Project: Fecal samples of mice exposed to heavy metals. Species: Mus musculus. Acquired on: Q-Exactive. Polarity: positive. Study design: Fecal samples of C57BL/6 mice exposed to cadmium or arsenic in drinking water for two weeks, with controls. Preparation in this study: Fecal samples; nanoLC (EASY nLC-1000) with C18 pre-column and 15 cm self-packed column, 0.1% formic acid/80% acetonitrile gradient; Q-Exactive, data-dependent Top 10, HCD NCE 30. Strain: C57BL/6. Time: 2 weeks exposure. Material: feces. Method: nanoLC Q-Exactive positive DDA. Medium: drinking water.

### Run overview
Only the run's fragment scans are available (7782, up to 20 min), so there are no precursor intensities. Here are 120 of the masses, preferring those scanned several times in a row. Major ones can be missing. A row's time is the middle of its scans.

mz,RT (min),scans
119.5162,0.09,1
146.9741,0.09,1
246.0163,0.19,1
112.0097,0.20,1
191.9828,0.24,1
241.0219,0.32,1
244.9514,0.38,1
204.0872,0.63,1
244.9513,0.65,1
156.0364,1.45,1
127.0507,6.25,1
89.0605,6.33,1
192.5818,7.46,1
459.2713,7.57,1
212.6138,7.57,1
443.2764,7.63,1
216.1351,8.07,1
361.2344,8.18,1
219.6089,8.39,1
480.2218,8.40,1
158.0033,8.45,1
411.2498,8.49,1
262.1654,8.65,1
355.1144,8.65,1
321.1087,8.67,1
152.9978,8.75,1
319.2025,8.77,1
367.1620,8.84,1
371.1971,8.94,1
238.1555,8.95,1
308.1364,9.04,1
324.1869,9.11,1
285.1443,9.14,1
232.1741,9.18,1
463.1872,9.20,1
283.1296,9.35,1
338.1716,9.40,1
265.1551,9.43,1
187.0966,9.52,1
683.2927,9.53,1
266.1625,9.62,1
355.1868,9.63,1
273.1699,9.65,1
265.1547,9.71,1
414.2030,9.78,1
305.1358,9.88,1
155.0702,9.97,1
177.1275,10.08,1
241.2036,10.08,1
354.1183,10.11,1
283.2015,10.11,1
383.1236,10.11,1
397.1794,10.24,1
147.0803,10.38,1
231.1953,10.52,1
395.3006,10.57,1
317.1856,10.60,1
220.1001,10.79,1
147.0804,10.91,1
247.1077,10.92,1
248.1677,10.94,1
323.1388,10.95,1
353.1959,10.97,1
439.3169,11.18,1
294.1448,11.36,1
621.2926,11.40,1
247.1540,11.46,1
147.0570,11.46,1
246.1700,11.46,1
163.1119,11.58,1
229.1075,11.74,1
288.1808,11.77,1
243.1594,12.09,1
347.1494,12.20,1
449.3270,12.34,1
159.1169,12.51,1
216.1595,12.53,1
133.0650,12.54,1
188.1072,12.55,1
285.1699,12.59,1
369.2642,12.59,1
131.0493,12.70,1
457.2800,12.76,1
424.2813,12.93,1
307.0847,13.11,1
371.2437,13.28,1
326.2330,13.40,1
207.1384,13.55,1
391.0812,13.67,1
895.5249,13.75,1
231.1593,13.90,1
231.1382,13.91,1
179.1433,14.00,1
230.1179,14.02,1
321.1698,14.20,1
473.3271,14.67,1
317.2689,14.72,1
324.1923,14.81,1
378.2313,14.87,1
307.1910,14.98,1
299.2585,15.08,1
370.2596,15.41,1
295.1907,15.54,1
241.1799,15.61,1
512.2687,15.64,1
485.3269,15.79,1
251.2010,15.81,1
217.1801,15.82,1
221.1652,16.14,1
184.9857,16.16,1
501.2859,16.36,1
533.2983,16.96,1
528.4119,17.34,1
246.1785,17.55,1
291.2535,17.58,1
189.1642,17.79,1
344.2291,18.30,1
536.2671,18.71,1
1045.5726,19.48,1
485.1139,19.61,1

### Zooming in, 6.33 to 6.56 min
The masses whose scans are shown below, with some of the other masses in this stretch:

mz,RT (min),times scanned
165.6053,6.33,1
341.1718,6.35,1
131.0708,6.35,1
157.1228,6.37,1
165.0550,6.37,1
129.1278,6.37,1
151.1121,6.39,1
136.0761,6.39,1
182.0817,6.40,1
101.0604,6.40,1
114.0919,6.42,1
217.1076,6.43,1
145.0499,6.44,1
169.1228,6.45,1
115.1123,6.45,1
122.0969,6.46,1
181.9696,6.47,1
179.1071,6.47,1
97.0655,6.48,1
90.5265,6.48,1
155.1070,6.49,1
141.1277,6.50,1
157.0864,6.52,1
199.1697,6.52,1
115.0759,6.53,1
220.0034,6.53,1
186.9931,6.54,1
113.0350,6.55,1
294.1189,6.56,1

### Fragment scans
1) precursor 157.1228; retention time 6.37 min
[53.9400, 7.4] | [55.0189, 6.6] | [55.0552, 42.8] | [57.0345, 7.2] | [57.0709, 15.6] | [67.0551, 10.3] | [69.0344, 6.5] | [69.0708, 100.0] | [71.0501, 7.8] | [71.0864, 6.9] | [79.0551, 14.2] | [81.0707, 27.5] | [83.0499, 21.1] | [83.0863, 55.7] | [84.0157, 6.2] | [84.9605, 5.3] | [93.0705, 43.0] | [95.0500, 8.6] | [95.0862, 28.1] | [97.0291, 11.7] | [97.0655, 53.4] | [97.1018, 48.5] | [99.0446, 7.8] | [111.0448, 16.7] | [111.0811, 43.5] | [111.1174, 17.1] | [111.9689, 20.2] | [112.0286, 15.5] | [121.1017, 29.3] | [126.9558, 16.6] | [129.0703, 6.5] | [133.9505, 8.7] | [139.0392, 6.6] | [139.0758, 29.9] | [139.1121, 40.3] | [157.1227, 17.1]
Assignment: Likely formula C9H16O2 ([M+H]+, ion C9H17O2+). Confidence 0.95. Class: Lactones.
Peak assignments: 55.0189 C3H3O+; 55.0552 C4H7+; 57.0345 C3H5O+; 57.0709 C4H9+; 67.0551 C5H7+ (C4H10O2 lost); 69.0344 C4H5O+ (C5H12O lost); 69.0708 C5H9+ (C4H8O2 lost); 71.0501 C4H7O+ (C5H10O lost); 71.0864 C5H11+ (C4H6O2 lost); 79.0551 C6H7+; 81.0707 C6H9+ (C3H8O2 lost); 83.0499 C5H7O+ (C4H10O lost); 83.0863 C6H11+ (C3H6O2 lost); 93.0705 C7H9+; 95.0500 C6H7O+; 95.0862 C7H11+ (C2H6O2 lost); 97.0655 C6H9O+ (C3H8O lost); 97.1018 C7H13+ (C2H4O2 lost); 99.0446 C5H7O2+ (C4H10 lost); 111.0811 C7H11O+ (C2H6O lost); 111.1174 C8H15+ (CH2O2 lost); 121.1017 C9H13+ (2 H2O lost); 139.1121 C9H15O+ (H2O lost); 157.1227 C9H17O2+ (precursor)
Ranked candidates for C9H16O2 [M+H]+: 5% Hept-trans-2-en-1-yl acetate, CCCCC=CCOC(C)=O; 5% hex-2-en-1-yl propanoate, CCCC=CCOC(=O)CC; 4% Delta-nonalactone, CCCCC1CCCC(=O)O1; 3% Allyl hexanoate, C=CCOC(=O)CCCCC; 83% something else

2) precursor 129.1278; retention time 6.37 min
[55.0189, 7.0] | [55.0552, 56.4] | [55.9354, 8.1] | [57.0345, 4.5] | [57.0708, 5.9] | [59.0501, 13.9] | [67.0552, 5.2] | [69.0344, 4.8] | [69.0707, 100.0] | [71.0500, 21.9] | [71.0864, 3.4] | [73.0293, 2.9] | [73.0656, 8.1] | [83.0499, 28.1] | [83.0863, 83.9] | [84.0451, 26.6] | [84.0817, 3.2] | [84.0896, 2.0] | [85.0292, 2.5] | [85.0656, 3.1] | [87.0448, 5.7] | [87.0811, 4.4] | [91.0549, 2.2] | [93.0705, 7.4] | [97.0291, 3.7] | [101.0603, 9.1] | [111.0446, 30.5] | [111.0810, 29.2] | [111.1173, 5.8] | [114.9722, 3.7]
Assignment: Likely formula C8H16O ([M+H]+, ion C8H17O+). Confidence 0.96.
Peak assignments: 55.0552 C4H7+ (C4H10O lost); 57.0345 C3H5O+ (C5H12 lost); 57.0708 C4H9+ (C4H8O lost); 59.0501 C3H7O+ (C5H10 lost); 67.0552 C5H7+; 69.0707 C5H9+ (C3H8O lost); 71.0500 C4H7O+ (C4H10 lost); 73.0656 C4H9O+ (C4H8 lost); 83.0863 C6H11+ (C2H6O lost); 87.0811 C5H11O+ (C3H6 lost); 111.1173 C8H15+ (H2O lost)
Ranked candidates for C8H16O [M+H]+: 11% 1-Octen-3-ol, C=CC(O)CCCCC; 3% 3,4-dimethylhexanal, CCC(C)C(C)CC=O; 86% something else

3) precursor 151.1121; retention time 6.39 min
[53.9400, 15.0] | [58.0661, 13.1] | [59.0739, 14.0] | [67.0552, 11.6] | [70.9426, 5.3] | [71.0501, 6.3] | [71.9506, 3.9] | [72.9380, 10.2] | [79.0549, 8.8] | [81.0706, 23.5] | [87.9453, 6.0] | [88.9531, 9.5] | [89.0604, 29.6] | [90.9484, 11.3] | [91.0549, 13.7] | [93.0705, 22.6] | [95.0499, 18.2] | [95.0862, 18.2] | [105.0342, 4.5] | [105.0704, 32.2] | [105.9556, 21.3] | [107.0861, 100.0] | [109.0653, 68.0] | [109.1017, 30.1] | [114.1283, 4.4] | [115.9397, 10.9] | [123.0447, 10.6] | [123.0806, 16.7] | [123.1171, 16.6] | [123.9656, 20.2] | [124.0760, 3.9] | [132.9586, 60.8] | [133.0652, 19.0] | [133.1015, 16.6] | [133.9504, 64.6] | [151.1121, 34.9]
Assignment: Ion formula C10H15O+; adduct and structure open. Confidence 0.98.
Peak assignments: 67.0552 C5H7+ (C5H8O lost); 71.0501 C4H7O+ (C6H8 lost); 79.0549 C6H7+ (C4H8O lost); 81.0706 C6H9+ (C4H6O lost); 91.0549 C7H7+ (C3H8O lost); 93.0705 C7H9+ (C3H6O lost); 95.0499 C6H7O+ (C4H8 lost); 95.0862 C7H11+ (C3H4O lost); 105.0704 C8H9+ (C2H6O lost); 107.0861 C8H11+ (C2H4O lost); 109.0653 C7H9O+ (C3H6 lost); 109.1017 C8H13+ (C2H2O lost); 123.0806 C8H11O+ (C2H4 lost); 123.1171 C9H15+ (CO lost); 133.1015 C10H13+ (H2O lost); 151.1121 C10H15O+ (precursor)

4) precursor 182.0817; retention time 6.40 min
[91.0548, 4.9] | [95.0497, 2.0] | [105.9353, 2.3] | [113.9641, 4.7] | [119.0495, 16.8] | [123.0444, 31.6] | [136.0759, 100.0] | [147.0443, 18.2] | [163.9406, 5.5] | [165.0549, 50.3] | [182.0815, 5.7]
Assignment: C9H11NO3, seen as [M+H]+. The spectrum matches Tyrosine, NC(Cc1ccc(O)cc1)C(=O)O (MSI level 2). (Organic acids and derivatives / Carboxylic acids and derivatives).
Peak assignments: 91.0548 C7H7+ (C2H5NO3 lost); 95.0497 C6H7O+ (C3H5NO2 lost); 119.0495 C8H7O+ (CH5NO2 lost); 123.0444 C7H7O2+ (C2H5NO lost); 136.0759 C8H10NO+ (CH2O2 lost); 147.0443 C9H7O2+ (H2O + NH3 lost); 165.0549 C9H9O3+ (NH3 lost); 182.0815 C9H12NO3+ (precursor)

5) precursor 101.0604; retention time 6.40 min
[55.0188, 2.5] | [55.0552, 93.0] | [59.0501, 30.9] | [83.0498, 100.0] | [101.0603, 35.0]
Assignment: Ion formula C5H9O2+; adduct and structure open. Confidence 1.00. Class: Lactones.
Peak assignments: 55.0552 C4H7+ (CH2O2 lost); 59.0501 C3H7O+ (C2H2O lost); 83.0498 C5H7O+ (H2O lost); 101.0603 C5H9O2+ (precursor)

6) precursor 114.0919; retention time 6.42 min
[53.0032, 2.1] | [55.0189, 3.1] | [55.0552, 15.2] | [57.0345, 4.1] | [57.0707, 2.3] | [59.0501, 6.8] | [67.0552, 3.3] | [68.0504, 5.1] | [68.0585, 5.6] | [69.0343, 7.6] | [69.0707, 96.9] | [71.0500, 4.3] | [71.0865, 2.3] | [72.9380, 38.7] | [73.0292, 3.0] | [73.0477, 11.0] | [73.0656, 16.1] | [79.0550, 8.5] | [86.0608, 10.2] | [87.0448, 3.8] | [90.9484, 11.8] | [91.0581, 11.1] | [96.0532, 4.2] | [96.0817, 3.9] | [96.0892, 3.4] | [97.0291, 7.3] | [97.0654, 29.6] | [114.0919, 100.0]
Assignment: Ion formula C6H12NO+; adduct and structure open. Confidence 1.00.
Peak assignments: 55.0552 C4H7+ (C2H5NO lost); 57.0345 C3H5O+ (C3H7N lost); 59.0501 C3H7O+ (C3H5N lost); 68.0504 C4H6N+ (C2H6O lost); 69.0343 C4H5O+ (C2H7N lost); 69.0707 C5H9+ (CH3NO lost); 71.0500 C4H7O+ (C2H5N lost); 73.0656 C4H9O+ (C2H3N lost); 79.0550 C6H7+ (H2O + NH3 lost); 86.0608 C4H8NO+ (C2H4 lost); 96.0817 C6H10N+ (H2O lost); 97.0654 C6H9O+ (NH3 lost); 114.0919 C6H12NO+ (precursor)

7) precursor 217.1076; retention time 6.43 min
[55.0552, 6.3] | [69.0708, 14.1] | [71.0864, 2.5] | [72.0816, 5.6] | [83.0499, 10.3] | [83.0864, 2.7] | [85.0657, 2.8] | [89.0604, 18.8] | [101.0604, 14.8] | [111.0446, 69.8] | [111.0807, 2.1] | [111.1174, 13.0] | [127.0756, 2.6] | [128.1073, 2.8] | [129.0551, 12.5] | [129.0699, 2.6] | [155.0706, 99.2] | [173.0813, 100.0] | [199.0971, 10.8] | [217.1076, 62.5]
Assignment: Ion formula C10H17O5+; adduct and structure open. Confidence 0.93.
Peak assignments: 55.0552 C4H7+; 69.0708 C5H9+; 83.0499 C5H7O+; 89.0604 C4H9O2+; 101.0604 C5H9O2+; 111.0446 C6H7O2+; 111.1174 C8H15+; 129.0551 C6H9O3+ (C4H8O2 lost); 155.0706 C8H11O3+ (C2H6O2 lost); 173.0813 C8H13O4+ (C2H4O lost); 199.0971 C10H15O4+ (H2O lost); 217.1076 C10H17O5+ (precursor)

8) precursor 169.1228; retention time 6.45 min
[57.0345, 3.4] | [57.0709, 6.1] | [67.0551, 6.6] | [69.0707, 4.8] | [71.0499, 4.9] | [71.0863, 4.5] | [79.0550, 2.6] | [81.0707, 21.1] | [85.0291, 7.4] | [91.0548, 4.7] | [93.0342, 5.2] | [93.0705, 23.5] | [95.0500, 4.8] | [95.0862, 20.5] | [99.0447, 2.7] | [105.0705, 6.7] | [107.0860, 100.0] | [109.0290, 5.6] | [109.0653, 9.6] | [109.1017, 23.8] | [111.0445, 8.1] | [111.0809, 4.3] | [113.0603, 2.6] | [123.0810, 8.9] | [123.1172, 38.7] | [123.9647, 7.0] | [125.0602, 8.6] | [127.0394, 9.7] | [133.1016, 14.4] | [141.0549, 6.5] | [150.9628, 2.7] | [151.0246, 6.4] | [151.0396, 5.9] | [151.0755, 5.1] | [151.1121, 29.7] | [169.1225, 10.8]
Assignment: Likely formula C10H16O2 ([M+H]+, ion C10H17O2+). Confidence 0.98.
Peak assignments: 57.0709 C4H9+; 67.0551 C5H7+; 69.0707 C5H9+; 71.0499 C4H7O+ (C6H10O lost); 71.0863 C5H11+ (C5H6O2 lost); 81.0707 C6H9+ (C4H8O2 lost); 85.0291 C4H5O2+ (C6H12 lost); 91.0548 C7H7+; 93.0705 C7H9+ (C3H8O2 lost); 95.0500 C6H7O+ (C4H10O lost); 95.0862 C7H11+ (C3H6O2 lost); 105.0705 C8H9+; 107.0860 C8H11+ (C2H6O2 lost); 109.0653 C7H9O+ (C3H8O lost); 109.1017 C8H13+ (C2H4O2 lost); 111.0445 C6H7O2+ (C4H10 lost); 111.0809 C7H11O+ (C3H6O lost); 123.0810 C8H11O+ (C2H6O lost); 123.1172 C9H15+ (CH2O2 lost); 125.0602 C7H9O2+ (C3H8 lost); 133.1016 C10H13+ (2 H2O lost); 151.1121 C10H15O+ (H2O lost); 169.1225 C10H17O2+ (precursor)

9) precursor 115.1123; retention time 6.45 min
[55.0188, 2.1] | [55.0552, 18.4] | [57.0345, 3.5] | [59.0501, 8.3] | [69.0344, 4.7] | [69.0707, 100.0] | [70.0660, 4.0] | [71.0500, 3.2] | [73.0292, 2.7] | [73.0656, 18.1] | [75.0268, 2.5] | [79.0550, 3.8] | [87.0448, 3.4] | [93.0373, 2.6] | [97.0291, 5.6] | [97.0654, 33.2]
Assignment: Likely formula C7H14O ([M+H]+, ion C7H15O+). Confidence 0.94. Class: Organooxygen compounds.
Peak assignments: 55.0552 C4H7+ (C3H8O lost); 59.0501 C3H7O+ (C4H8 lost); 69.0707 C5H9+ (C2H6O lost); 73.0656 C4H9O+ (C3H6 lost)

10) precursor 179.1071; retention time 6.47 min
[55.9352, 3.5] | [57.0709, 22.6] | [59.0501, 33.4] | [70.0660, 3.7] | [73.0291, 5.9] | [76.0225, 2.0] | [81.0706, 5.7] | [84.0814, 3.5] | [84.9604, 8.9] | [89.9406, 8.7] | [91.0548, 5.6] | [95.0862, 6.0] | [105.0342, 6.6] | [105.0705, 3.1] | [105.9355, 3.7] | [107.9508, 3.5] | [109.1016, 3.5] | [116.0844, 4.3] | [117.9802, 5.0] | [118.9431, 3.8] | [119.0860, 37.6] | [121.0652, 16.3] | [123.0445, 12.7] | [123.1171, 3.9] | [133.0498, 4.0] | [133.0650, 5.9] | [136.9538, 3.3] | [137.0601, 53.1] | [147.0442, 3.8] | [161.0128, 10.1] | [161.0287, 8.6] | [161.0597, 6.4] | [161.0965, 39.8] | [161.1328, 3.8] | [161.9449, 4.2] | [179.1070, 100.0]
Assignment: Ion formula C11H15O2+; adduct and structure open. Confidence 1.00.
Peak assignments: 57.0709 C4H9+; 59.0501 C3H7O+; 73.0291 C3H5O2+; 81.0706 C6H9+ (C5H6O2 lost); 91.0548 C7H7+ (C4H8O2 lost); 95.0862 C7H11+ (C4H4O2 lost); 105.0342 C7H5O+ (C4H10O lost); 105.0705 C8H9+ (C3H6O2 lost); 109.1016 C8H13+ (C3H2O2 lost); 119.0860 C9H11+ (C2H4O2 lost); 121.0652 C8H9O+ (C3H6O lost); 123.0445 C7H7O2+ (C4H8 lost); 123.1171 C9H15+ (C2O2 lost); 133.0650 C9H9O+ (C2H6O lost); 137.0601 C8H9O2+ (C3H6 lost); 161.0965 C11H13O+ (H2O lost); 179.1070 C11H15O2+ (precursor)

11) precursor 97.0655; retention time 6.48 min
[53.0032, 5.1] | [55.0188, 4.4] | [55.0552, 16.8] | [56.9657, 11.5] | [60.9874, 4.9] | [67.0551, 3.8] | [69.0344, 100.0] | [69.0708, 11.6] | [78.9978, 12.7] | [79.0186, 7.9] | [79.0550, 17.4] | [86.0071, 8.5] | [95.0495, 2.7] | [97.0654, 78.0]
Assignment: Ion formula C6H9O+; adduct and structure open. Confidence 1.00.
Peak assignments: 53.0032 C3HO+ (C3H8 lost); 55.0188 C3H3O+ (C3H6 lost); 55.0552 C4H7+ (C2H2O lost); 69.0344 C4H5O+ (C2H4 lost); 69.0708 C5H9+ (CO lost); 79.0550 C6H7+ (H2O lost); 97.0654 C6H9O+ (precursor)
Ranked candidates: 10% 2-cyclohexen-1-one, O=C1C=CCCC1 as [M+H]+; 3% 5-hexenoic acid, C=CCCCC(=O)O as [M+H-H2O]+; 87% something else

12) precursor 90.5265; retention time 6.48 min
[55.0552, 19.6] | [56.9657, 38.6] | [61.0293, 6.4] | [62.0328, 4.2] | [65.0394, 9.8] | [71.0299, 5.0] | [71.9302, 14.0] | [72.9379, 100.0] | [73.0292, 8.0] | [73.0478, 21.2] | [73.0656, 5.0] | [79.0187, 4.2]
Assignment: No formula scored well. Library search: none.

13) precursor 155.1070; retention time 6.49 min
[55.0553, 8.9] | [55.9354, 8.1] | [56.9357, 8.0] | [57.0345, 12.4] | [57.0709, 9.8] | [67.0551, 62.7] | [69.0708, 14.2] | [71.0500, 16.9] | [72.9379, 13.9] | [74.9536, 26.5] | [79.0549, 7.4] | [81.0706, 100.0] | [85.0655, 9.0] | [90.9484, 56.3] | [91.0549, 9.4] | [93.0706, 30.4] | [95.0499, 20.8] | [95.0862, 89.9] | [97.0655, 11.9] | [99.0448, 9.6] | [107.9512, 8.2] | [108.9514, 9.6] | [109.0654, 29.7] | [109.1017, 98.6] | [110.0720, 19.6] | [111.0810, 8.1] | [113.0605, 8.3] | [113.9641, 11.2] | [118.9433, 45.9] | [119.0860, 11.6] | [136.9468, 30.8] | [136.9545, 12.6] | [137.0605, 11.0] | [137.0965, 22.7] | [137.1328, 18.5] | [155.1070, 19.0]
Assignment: Ion formula C9H15O2+; adduct and structure open. Confidence 0.99.
Peak assignments: 55.0553 C4H7+; 57.0345 C3H5O+ (C6H10O lost); 57.0709 C4H9+ (C5H6O2 lost); 67.0551 C5H7+ (C4H8O2 lost); 69.0708 C5H9+ (C4H6O2 lost); 71.0500 C4H7O+ (C5H8O lost); 79.0549 C6H7+ (C3H8O2 lost); 81.0706 C6H9+ (C3H6O2 lost); 85.0655 C5H9O+ (C4H6O lost); 91.0549 C7H7+; 93.0706 C7H9+ (C2H6O2 lost); 95.0499 C6H7O+ (C3H8O lost); 95.0862 C7H11+ (C2H4O2 lost); 97.0655 C6H9O+ (C3H6O lost); 99.0448 C5H7O2+ (C4H8 lost); 109.0654 C7H9O+ (C2H6O lost); 109.1017 C8H13+ (CH2O2 lost); 111.0810 C7H11O+ (C2H4O lost); 113.0605 C6H9O2+ (C3H6 lost); 119.0860 C9H11+ (2 H2O lost); 137.0965 C9H13O+ (H2O lost); 155.1070 C9H15O2+ (precursor)

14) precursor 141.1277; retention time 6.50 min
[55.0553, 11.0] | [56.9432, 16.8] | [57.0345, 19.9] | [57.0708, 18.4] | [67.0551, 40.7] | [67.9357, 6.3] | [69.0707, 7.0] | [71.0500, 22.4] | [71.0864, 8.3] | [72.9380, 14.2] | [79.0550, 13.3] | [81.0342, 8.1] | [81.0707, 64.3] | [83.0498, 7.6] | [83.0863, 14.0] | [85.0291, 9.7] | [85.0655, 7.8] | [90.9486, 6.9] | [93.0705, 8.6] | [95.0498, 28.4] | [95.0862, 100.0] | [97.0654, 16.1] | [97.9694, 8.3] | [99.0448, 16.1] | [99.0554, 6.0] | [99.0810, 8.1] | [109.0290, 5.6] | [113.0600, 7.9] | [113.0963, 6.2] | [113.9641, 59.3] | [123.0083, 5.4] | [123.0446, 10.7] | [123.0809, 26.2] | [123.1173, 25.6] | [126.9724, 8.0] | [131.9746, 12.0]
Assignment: Likely formula C9H16O ([M+H]+, ion C9H17O+). Confidence 0.98.
Peak assignments: 55.0553 C4H7+ (C5H10O lost); 57.0345 C3H5O+ (C6H12 lost); 57.0708 C4H9+ (C5H8O lost); 67.0551 C5H7+ (C4H10O lost); 69.0707 C5H9+ (C4H8O lost); 71.0500 C4H7O+ (C5H10 lost); 71.0864 C5H11+ (C4H6O lost); 79.0550 C6H7+; 81.0707 C6H9+ (C3H8O lost); 83.0498 C5H7O+ (C4H10 lost); 83.0863 C6H11+ (C3H6O lost); 85.0655 C5H9O+ (C4H8 lost); 93.0705 C7H9+; 95.0862 C7H11+ (C2H6O lost); 97.0654 C6H9O+ (C3H8 lost); 99.0810 C6H11O+ (C3H6 lost); 113.0963 C7H13O+ (C2H4 lost); 123.1173 C9H15+ (H2O lost)

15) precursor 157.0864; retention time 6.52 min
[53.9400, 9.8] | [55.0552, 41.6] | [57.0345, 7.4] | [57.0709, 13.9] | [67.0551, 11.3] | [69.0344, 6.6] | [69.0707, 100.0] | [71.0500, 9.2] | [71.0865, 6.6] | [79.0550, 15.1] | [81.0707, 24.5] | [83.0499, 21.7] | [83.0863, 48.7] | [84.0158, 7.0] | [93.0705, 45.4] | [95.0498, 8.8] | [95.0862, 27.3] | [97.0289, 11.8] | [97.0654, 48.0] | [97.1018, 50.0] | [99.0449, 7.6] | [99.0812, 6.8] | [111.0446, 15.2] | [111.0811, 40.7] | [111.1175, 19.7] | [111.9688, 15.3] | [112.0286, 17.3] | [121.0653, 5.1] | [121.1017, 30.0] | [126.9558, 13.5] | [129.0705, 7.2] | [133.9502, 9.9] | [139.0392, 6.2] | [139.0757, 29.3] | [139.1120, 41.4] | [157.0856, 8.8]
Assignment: Ion formula C8H13O3+; adduct and structure open. Confidence 0.99.
Peak assignments: 55.0552 C4H7+; 57.0345 C3H5O+; 57.0709 C4H9+; 67.0551 C5H7+ (C3H6O3 lost); 69.0344 C4H5O+ (C4H8O2 lost); 69.0707 C5H9+ (C3H4O3 lost); 71.0500 C4H7O+ (C4H6O2 lost); 71.0865 C5H11+ (C3H2O3 lost); 79.0550 C6H7+ (C2H6O3 lost); 81.0707 C6H9+ (C2H4O3 lost); 83.0499 C5H7O+ (C3H6O2 lost); 83.0863 C6H11+ (C2H2O3 lost); 93.0705 C7H9+ (CH2O2 + H2O lost); 95.0498 C6H7O+ (C2H6O2 lost); 95.0862 C7H11+ (CH2O3 lost); 97.0289 C5H5O2+ (C3H8O lost); 97.0654 C6H9O+ (C2H4O2 lost); 99.0449 C5H7O2+ (C3H6O lost); 99.0812 C6H11O+ (C2H2O2 lost); 111.0446 C6H7O2+ (C2H6O lost); 111.0811 C7H11O+ (CH2O2 lost); 121.0653 C8H9O+ (2 H2O lost); 139.0757 C8H11O2+ (H2O lost); 157.0856 C8H13O3+ (precursor)

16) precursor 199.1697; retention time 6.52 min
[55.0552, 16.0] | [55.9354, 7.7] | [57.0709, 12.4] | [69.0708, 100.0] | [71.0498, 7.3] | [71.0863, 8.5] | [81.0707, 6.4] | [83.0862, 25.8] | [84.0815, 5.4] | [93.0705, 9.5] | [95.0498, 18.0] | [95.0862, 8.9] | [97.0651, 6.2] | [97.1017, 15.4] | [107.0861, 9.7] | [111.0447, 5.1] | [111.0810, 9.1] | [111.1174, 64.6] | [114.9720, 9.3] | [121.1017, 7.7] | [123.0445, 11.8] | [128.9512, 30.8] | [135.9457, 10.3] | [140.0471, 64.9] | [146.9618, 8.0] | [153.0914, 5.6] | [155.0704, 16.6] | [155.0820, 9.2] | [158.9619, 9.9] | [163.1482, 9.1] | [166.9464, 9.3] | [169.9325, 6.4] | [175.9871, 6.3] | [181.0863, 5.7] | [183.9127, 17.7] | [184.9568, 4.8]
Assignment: Ion formula C12H23O2+; adduct and structure open. Confidence 1.00.
Peak assignments: 55.0552 C4H7+; 57.0709 C4H9+; 69.0708 C5H9+; 71.0498 C4H7O+; 71.0863 C5H11+; 81.0707 C6H9+; 83.0862 C6H11+; 93.0705 C7H9+; 95.0498 C6H7O+; 95.0862 C7H11+; 97.0651 C6H9O+; 97.1017 C7H13+; 107.0861 C8H11+; 111.0810 C7H11O+ (C5H12O lost); 111.1174 C8H15+ (C4H8O2 lost); 121.1017 C9H13+; 163.1482 C12H19+ (2 H2O lost)
Ranked candidates: 7% 5-Dodecanolide, CCCCCCCC1CCCC(=O)O1 as [M+H]+; 4% Citronellyl acetate, CC(=O)OCCC(C)CCC=C(C)C as [M+H]+; 3% 12-Hydroxy lauric acid, O=C(O)CCCCCCCCCCCO as [M+H-H2O]+; 3% 4-(2,2,3-trimethylcyclopentyl)butanoic acid, CC1CCC(CCCC(=O)O)C1(C)C as [M+H]+; 83% something else

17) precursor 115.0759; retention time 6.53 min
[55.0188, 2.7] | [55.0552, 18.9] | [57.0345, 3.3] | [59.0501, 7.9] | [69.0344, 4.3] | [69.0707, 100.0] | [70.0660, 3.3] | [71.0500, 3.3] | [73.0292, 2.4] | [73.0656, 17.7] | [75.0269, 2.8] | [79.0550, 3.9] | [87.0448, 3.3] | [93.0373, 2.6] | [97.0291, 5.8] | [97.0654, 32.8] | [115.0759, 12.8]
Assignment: Likely formula C6H10O2 ([M+H]+, ion C6H11O2+). Confidence 0.99.
Peak assignments: 55.0552 C4H7+ (C2H4O2 lost); 59.0501 C3H7O+ (C3H4O lost); 69.0344 C4H5O+ (C2H6O lost); 69.0707 C5H9+ (CH2O2 lost); 73.0656 C4H9O+ (C2H2O lost); 97.0654 C6H9O+ (H2O lost); 115.0759 C6H11O2+ (precursor)

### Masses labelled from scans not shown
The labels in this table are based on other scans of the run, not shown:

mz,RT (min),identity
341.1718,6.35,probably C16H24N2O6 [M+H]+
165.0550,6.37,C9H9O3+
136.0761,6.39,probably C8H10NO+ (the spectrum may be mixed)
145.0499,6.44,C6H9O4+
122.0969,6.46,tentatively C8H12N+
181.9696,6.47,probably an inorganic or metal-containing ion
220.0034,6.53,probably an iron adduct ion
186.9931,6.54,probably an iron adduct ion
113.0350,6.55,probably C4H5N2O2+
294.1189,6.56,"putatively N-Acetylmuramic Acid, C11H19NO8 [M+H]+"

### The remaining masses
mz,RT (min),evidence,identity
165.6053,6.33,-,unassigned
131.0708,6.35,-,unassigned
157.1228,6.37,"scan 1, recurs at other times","probably C9H16O2 [M+H]+ (perhaps background, or a peak's tail)"
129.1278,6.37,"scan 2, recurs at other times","probably C8H16O [M+H]+ (perhaps background, or a peak's tail)"
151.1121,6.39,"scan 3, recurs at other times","C10H15O+ (perhaps background, or a peak's tail)"
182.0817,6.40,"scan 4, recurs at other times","putatively Tyrosine, C9H11NO3 [M+H]+ (perhaps background, or a peak's tail)"
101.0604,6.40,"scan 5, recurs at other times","C5H9O2+ (perhaps background, or a peak's tail)"
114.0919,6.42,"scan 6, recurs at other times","C6H12NO+ (perhaps background, or a peak's tail)"
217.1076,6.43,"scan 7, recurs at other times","C10H17O5+ (perhaps background, or a peak's tail)"
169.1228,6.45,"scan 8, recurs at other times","probably C10H16O2 [M+H]+ (perhaps background, or a peak's tail)"
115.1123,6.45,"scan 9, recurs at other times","probably C7H14O [M+H]+ (perhaps background, or a peak's tail)"
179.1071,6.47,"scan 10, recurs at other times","C11H15O2+ (perhaps background, or a peak's tail)"
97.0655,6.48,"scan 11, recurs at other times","C6H9O+ (perhaps background, or a peak's tail)"
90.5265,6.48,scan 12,unassigned
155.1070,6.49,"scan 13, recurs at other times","C9H15O2+ (perhaps background, or a peak's tail)"
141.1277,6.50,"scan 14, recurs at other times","probably C9H16O [M+H]+ (perhaps background, or a peak's tail)"
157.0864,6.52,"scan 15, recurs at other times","C8H13O3+ (perhaps background, or a peak's tail)"
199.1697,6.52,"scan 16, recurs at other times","C12H23O2+ (perhaps background, or a peak's tail)"
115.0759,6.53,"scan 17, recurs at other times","probably C6H10O2 [M+H]+ (perhaps background, or a peak's tail)"